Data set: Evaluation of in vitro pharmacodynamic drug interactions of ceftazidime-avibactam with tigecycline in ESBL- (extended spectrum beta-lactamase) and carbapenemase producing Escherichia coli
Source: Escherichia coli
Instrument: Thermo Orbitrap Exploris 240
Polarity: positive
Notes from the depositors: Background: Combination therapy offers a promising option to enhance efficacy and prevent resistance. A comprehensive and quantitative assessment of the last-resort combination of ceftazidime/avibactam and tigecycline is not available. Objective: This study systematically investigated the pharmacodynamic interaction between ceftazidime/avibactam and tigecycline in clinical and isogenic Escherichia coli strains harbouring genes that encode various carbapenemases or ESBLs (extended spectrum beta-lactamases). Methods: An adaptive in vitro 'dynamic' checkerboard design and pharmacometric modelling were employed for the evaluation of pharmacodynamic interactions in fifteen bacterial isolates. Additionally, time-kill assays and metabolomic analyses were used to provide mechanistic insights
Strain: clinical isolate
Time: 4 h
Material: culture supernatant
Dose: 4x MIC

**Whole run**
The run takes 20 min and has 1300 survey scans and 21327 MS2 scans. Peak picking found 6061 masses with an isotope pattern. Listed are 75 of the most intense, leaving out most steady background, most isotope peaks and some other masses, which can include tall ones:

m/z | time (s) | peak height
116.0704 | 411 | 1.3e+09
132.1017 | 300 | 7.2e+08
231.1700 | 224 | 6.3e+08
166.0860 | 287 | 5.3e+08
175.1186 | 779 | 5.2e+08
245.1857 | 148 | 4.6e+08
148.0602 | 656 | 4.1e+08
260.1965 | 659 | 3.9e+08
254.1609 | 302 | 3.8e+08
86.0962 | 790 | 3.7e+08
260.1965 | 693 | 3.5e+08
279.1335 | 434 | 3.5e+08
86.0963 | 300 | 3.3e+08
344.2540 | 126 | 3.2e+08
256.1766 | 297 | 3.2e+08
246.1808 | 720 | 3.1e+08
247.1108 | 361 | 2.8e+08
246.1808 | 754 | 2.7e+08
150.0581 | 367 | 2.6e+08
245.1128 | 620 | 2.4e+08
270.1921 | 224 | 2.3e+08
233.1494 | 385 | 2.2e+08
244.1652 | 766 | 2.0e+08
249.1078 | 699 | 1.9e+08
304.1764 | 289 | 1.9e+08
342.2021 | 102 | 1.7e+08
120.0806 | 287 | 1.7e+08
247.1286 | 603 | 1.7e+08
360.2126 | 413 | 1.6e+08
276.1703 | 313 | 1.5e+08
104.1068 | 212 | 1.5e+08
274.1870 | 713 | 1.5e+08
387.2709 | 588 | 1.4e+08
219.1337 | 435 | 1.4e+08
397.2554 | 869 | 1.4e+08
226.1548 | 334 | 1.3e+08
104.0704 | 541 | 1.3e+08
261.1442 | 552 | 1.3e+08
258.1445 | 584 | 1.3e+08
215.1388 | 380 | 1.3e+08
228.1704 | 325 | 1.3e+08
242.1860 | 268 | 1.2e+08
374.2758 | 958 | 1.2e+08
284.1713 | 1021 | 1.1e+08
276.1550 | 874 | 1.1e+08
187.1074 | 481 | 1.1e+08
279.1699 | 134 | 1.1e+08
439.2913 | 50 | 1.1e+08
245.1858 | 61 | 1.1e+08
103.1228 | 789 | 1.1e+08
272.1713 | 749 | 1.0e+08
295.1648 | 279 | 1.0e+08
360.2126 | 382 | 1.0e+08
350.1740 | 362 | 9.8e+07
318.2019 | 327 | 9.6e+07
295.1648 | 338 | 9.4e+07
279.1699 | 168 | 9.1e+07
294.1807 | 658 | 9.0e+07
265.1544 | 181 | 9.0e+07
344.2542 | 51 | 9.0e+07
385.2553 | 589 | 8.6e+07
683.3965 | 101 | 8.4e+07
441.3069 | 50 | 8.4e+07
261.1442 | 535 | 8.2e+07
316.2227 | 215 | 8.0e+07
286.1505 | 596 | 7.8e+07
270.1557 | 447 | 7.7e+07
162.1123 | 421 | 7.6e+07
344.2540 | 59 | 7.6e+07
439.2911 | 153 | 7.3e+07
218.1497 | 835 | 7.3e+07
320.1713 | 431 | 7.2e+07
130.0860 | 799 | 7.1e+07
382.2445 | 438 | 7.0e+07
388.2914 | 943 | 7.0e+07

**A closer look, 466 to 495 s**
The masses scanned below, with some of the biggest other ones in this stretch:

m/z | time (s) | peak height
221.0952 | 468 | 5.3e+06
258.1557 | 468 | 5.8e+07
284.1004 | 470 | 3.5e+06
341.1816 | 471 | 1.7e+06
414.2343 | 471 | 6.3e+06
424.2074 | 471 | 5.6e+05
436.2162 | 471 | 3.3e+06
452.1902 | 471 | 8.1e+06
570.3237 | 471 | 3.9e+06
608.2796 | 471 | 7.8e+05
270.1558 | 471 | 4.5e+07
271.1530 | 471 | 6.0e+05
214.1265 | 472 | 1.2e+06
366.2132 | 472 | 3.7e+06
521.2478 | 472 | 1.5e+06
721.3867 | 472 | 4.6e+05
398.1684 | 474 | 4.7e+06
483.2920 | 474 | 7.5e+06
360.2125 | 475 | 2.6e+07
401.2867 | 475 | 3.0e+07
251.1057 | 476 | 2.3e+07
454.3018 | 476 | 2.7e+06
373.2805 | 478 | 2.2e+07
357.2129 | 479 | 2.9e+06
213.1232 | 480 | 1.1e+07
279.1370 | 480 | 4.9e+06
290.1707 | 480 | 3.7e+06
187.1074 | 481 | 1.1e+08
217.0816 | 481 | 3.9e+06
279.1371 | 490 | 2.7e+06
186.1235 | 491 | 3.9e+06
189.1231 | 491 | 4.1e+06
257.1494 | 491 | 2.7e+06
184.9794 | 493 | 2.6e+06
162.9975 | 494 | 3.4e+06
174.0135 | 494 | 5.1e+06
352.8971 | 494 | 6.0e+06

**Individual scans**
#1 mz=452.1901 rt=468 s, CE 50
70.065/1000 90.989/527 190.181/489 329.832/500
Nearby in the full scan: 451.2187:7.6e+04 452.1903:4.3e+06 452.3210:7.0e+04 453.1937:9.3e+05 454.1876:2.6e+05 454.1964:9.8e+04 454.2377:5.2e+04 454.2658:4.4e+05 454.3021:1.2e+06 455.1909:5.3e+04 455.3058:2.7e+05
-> Tentatively CC(N)C(=O)NC(C(=O)NCC(=O)N1CCCC1C(=O)NC(C)C(=O)O)C(C)C or a related isomer (C18H31N5O6, [M+K]+). Estimated probability 0.50. Likely class: Polypeptides. This ion alone may not settle the call.
Assigned peaks:
  m/z 70.065 C4H8N+

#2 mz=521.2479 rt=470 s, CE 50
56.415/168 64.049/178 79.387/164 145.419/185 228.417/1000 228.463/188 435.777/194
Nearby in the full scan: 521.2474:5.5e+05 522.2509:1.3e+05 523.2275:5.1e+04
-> Ion formula C22H38KN6O6+; adduct and structure open. This ion alone may not settle the call. Much of the strong signal is not assigned to this ion.

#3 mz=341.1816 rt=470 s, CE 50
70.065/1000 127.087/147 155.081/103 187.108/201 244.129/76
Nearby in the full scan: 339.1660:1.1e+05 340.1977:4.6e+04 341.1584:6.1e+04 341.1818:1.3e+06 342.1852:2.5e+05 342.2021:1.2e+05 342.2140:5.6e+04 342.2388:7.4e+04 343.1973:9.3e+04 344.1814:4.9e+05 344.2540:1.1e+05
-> Likely CC(NC(=O)C1CCCN1C(=O)CNC(=O)C1CCCN1)C(=O)O or a close isomer (C15H24N4O5, [M+H]+). Estimated probability 0.76. Likely class: Polypeptides.
Assigned peaks:
  m/z 244.129 C10H18N3O4+ (loss of C5H7NO)
  m/z 187.108 C8H15N2O3+
  m/z 155.081 C7H11N2O2+
  m/z 127.087 C6H11N2O+
  m/z 70.065 C4H8N+

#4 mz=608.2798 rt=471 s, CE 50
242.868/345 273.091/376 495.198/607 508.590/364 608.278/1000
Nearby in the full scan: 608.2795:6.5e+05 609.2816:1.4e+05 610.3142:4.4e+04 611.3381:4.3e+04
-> Ion C25H43KN7O8+, likely [M+K]+ of C25H43N7O8; structure open. Estimated probability 0.89. Likely class: Carboxylic acids and derivatives. This ion alone may not settle the call.
Assigned peaks:
  m/z 608.278 precursor
  m/z 273.091 C19H13O2+

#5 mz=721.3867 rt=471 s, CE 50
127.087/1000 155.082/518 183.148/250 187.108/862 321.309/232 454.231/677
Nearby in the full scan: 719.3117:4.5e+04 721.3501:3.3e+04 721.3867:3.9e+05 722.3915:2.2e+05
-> Ion C33H53N8O10+, likely [M+H]+ of C33H52N8O10; structure open. A better scan would help confirm this. Estimated probability 0.71.
Assigned peaks:
  m/z 321.309 C13H37N8O+
  m/z 187.108 C8H15N2O3+
  m/z 155.082 C7H11N2O2+
  m/z 127.087 C6H11N2O+

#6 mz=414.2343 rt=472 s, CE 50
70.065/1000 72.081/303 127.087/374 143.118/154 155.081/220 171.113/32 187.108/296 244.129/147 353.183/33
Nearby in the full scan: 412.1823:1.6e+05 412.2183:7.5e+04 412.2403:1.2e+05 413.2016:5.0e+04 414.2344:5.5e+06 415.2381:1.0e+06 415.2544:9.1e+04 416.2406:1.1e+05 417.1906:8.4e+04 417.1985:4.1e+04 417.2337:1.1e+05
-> Elutes with scan 1, and together they fit one molecule, C18H31N5O6, as [M+K]+ there and [M+H]+ here. Tentatively CC(N)C(=O)NC(C(=O)NCC(=O)N1CCCC1C(=O)NC(C)C(=O)O)C(C)C or a related isomer (C18H31N5O6, [M+H]+). Estimated probability 0.51. Likely class: Polypeptides.
Structure candidates for C18H31N5O6 [M+H]+, most likely first:
  CC(N)C(=O)NC(C(=O)NCC(=O)N1CCCC1C(=O)NC(C)C(=O)O)C(C)C 0.39
  CC(NC(=O)C1CCCN1C(=O)CNC(=O)C(C)NC(=O)C(N)C(C)C)C(=O)O (in silico) 0.03
  something else 0.58
Assigned peaks:
  m/z 244.129 C10H18N3O4+
  m/z 187.108 C8H15N2O3+
  m/z 155.081 C7H11N2O2+
  m/z 143.118 C7H15N2O+
  m/z 127.087 C6H11N2O+
  m/z 72.081 C4H10N+
  m/z 70.065 C4H8N+

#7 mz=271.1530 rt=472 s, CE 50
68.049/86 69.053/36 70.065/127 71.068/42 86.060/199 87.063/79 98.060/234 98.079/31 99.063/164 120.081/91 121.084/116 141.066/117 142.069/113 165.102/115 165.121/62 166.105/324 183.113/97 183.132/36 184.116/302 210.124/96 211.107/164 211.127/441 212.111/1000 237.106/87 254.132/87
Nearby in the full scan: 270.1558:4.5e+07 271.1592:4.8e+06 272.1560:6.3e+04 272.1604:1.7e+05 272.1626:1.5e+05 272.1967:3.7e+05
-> By mass alone: 165.102 C9H13N2O+, 120.081 C8H10N+, 98.060 C5H8NO+, 86.060 C4H8NO+, 70.065 C4H8N+, 68.049 C4H6N+. Formula: undetermined. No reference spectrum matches. The spectrum may be mixed.

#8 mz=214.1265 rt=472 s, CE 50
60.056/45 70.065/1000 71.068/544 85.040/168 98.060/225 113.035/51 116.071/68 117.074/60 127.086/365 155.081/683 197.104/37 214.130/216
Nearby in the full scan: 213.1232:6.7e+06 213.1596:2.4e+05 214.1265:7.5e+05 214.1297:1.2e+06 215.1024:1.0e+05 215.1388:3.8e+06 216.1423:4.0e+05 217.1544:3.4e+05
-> Tentatively Pro-Pro, O=C(O)C1CCCN1C(=O)C1CCCN1 or a related isomer (C10H16N2O3, [M+H]+). Estimated probability 0.62. Likely class: Carboxylic acids and derivatives. The selected precursor is its M+1 isotope peak. The spectrum may be mixed.

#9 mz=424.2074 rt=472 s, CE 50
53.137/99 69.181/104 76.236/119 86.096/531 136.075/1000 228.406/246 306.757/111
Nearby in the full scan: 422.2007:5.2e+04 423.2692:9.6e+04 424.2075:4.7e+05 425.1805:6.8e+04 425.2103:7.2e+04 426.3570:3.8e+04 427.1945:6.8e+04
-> Ion formula probably C20H30N3O7+. Estimated probability 0.58.
Structure candidates for C20H29N3O7 [M+H]+, most likely first:
  Tyr-Leu-Glu, CC(C)CC(NC(=O)C(N)Cc1ccc(O)cc1)C(=O)NC(CCC(=O)O)C(=O)O 0.31
  Leu-Tyr-Glu, CC(C)CC(N)C(=O)NC(Cc1ccc(O)cc1)C(=O)NC(CCC(=O)O)C(=O)O 0.04
  something else 0.65
Assigned peaks:
  m/z 136.075 C8H10NO+
  m/z 86.096 C5H12N+

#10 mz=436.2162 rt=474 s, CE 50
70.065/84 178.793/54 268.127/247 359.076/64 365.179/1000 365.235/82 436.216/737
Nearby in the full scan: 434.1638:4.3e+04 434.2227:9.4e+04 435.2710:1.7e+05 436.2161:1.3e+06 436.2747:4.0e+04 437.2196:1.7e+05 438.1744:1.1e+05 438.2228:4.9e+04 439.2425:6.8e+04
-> Appears at about the same time as scan 1, and the two masses fit one molecule, C18H31N5O6, as [M+K]+ there and [M+Na]+ here. So this ion is probably C18H31N5NaO6+.
Assigned peaks:
  m/z 436.216 precursor
  m/z 365.179 C15H26N4NaO5+ (loss of C3H5NO)
  m/z 268.127 C10H19N3NaO4+
  m/z 70.065 C4H8N+

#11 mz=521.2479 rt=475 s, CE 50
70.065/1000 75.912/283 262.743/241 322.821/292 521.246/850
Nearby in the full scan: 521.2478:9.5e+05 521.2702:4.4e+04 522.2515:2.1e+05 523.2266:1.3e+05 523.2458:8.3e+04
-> Ion C22H38KN6O6+, likely [M+K]+ of C22H38N6O6; structure open. Estimated probability 0.89. Likely class: Polypeptides. This ion alone may not settle the call.
Assigned peaks:
  m/z 521.246 precursor
  m/z 70.065 C4H8N+

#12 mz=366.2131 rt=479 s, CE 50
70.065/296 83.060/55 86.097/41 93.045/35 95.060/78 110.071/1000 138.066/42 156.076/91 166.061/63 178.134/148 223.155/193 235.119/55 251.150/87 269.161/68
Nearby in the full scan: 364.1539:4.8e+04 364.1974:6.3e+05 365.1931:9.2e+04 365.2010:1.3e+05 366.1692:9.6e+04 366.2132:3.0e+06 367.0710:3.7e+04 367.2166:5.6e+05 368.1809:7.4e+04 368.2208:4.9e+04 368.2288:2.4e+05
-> Ion C17H28N5O4+, likely [M+H]+ of C17H27N5O4; structure open. Estimated probability 1.00. Likely class: Carboxylic acids and derivatives.
Structure candidates for C17H27N5O4 [M+H]+, most likely first:
  CC(C)CC(NC(=O)C(Cc1cnc[nH]1)NC(=O)C1CCCN1)C(=O)O 0.29
  CCC(C)C(NC(=O)C(Cc1cnc[nH]1)NC(=O)C1CCCN1)C(=O)O 0.14
  something else 0.57
Assigned peaks:
  m/z 269.161 C12H21N4O3+ (loss of C5H7NO)
  m/z 251.150 C12H19N4O2+
  m/z 235.119 C11H15N4O2+
  m/z 223.155 C11H19N4O+
  m/z 178.134 C10H16N3+
  m/z 166.061 C7H8N3O2+
  m/z 156.076 C6H10N3O2+
  m/z 138.066 C6H8N3O+
  m/z 110.071 C5H8N3+
  m/z 95.060 C5H7N2+
  m/z 86.097 C5H12N+
  m/z 83.060 C4H7N2+
  m/z 70.065 C4H8N+

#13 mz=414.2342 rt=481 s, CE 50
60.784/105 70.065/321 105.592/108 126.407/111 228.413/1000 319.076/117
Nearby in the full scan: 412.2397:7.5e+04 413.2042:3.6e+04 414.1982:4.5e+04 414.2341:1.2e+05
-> This mass peaks at the same time as that of scan 1, and the two masses fit one molecule, C18H31N5O6, as [M+K]+ there and [M+H]+ here. That would make the ion C18H32N5O6+.

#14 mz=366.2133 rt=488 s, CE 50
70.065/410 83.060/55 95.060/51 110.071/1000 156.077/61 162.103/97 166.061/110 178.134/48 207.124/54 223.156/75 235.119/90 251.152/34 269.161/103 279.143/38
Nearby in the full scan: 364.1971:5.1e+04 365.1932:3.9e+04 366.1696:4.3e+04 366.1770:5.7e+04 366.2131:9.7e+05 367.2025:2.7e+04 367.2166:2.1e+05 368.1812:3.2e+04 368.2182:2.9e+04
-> Ion C17H28N5O4+, likely [M+H]+ of C17H27N5O4; structure open. Estimated probability 1.00. Likely class: Carboxylic acids and derivatives.
Structure candidates for C17H27N5O4 [M+H]+, most likely first:
  CC(C)CC(NC(=O)C(Cc1cnc[nH]1)NC(=O)C1CCCN1)C(=O)O 0.29
  CCC(C)C(NC(=O)C(Cc1cnc[nH]1)NC(=O)C1CCCN1)C(=O)O 0.14
  something else 0.57
Assigned peaks:
  m/z 269.161 C12H21N4O3+ (loss of C5H7NO)
  m/z 235.119 C11H15N4O2+
  m/z 223.156 C11H19N4O+
  m/z 207.124 C10H15N4O+
  m/z 178.134 C10H16N3+
  m/z 166.061 C7H8N3O2+
  m/z 162.103 C9H12N3+
  m/z 156.077 C6H10N3O2+
  m/z 110.071 C5H8N3+
  m/z 95.060 C5H7N2+
  m/z 83.060 C4H7N2+
  m/z 70.065 C4H8N+

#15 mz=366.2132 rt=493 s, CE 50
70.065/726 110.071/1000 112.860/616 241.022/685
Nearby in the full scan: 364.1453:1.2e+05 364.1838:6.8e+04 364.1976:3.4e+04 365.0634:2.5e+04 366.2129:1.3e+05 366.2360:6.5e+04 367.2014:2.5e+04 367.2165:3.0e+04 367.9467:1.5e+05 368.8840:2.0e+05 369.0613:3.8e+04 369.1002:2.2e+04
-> Ion C17H28N5O4+, likely [M+H]+ of C17H27N5O4; structure open. A better scan would help confirm this. Estimated probability 0.91.
Assigned peaks:
  m/z 110.071 C5H8N3+
  m/z 70.065 C4H8N+

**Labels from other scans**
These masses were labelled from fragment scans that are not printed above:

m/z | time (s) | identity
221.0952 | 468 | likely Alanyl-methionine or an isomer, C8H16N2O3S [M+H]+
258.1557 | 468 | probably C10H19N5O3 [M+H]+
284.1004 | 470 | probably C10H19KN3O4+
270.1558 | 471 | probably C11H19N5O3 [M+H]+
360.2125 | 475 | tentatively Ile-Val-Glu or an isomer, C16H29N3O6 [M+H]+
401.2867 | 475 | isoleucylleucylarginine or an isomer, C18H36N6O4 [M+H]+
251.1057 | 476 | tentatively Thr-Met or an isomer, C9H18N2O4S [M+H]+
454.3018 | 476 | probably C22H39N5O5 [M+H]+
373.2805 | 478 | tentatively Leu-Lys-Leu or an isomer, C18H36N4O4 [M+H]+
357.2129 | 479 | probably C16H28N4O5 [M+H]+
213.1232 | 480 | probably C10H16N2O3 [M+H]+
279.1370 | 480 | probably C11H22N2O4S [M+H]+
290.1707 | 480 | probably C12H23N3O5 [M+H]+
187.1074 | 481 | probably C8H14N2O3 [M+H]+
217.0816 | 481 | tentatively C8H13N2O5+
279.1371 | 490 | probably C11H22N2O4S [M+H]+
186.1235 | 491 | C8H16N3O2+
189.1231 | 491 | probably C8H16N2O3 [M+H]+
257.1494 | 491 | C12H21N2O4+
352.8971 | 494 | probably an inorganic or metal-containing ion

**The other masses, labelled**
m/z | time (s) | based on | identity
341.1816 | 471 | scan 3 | likely CC(NC(=O)C1CCCN1C(=O)CNC(=O)C1CCCN1)C(=O)O or an isomer, C15H24N4O5 [M+H]+
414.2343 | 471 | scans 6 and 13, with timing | probably [M+H]+ of the molecule that gives 452.1902 (C18H31N5O6)
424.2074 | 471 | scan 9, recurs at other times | tentatively C20H30N3O7+ (perhaps background, or a peak's tail)
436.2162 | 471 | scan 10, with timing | probably [M+Na]+ of the molecule that gives 452.1902 (C18H31N5O6)
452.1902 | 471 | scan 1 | tentatively CC(N)C(=O)NC(C(=O)NCC(=O)N1CCCC1C(=O)NC(C)C(=O)O)C(C)C or an isomer, C18H31N5O6 [M+K]+
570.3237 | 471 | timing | probably [M+H]+ of the molecule that gives 608.2796 (C25H43N7O8)
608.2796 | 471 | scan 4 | probably C25H43N7O8 [M+K]+
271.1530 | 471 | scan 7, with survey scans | probably an isotope peak of 270.1558
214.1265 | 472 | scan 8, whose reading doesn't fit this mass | unknown
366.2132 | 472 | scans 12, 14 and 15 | probably C17H27N5O4 [M+H]+
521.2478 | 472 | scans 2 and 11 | probably C22H38N6O6 [M+K]+
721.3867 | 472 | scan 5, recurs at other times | probably C33H52N8O10 [M+H]+ (perhaps background, or a peak's tail)
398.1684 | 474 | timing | probably [M+K]+ of the molecule that gives 360.2125 (tentatively Ile-Val-Glu or an isomer)
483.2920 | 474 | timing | probably [M+H]+ of the molecule that gives 521.2478 (C22H38N6O6)
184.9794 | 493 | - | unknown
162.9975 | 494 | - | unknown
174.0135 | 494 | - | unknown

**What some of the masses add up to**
- At 471 s, 3 masses probably come from one molecule, tentatively CC(N)C(=O)NC(C(=O)NCC(=O)N1CCCC1C(=O)NC(C)C(=O)O)C(C)C or an isomer (C18H31N5O6): 452.1902 [M+K]+, 414.2343 [M+H]+ and 436.2162 [M+Na]+.
- At 471 s, 2 masses probably come from one molecule, C25H43N7O8: 608.2796 [M+K]+ and 570.3237 [M+H]+.
- At 472 s, 2 masses probably come from one molecule, C22H38N6O6: 521.2478 [M+K]+ and 483.2920 [M+H]+.
- At 475 s, 2 masses probably come from one molecule, tentatively Ile-Val-Glu or an isomer (C16H29N3O6): 360.2125 [M+H]+ and 398.1684 [M+K]+.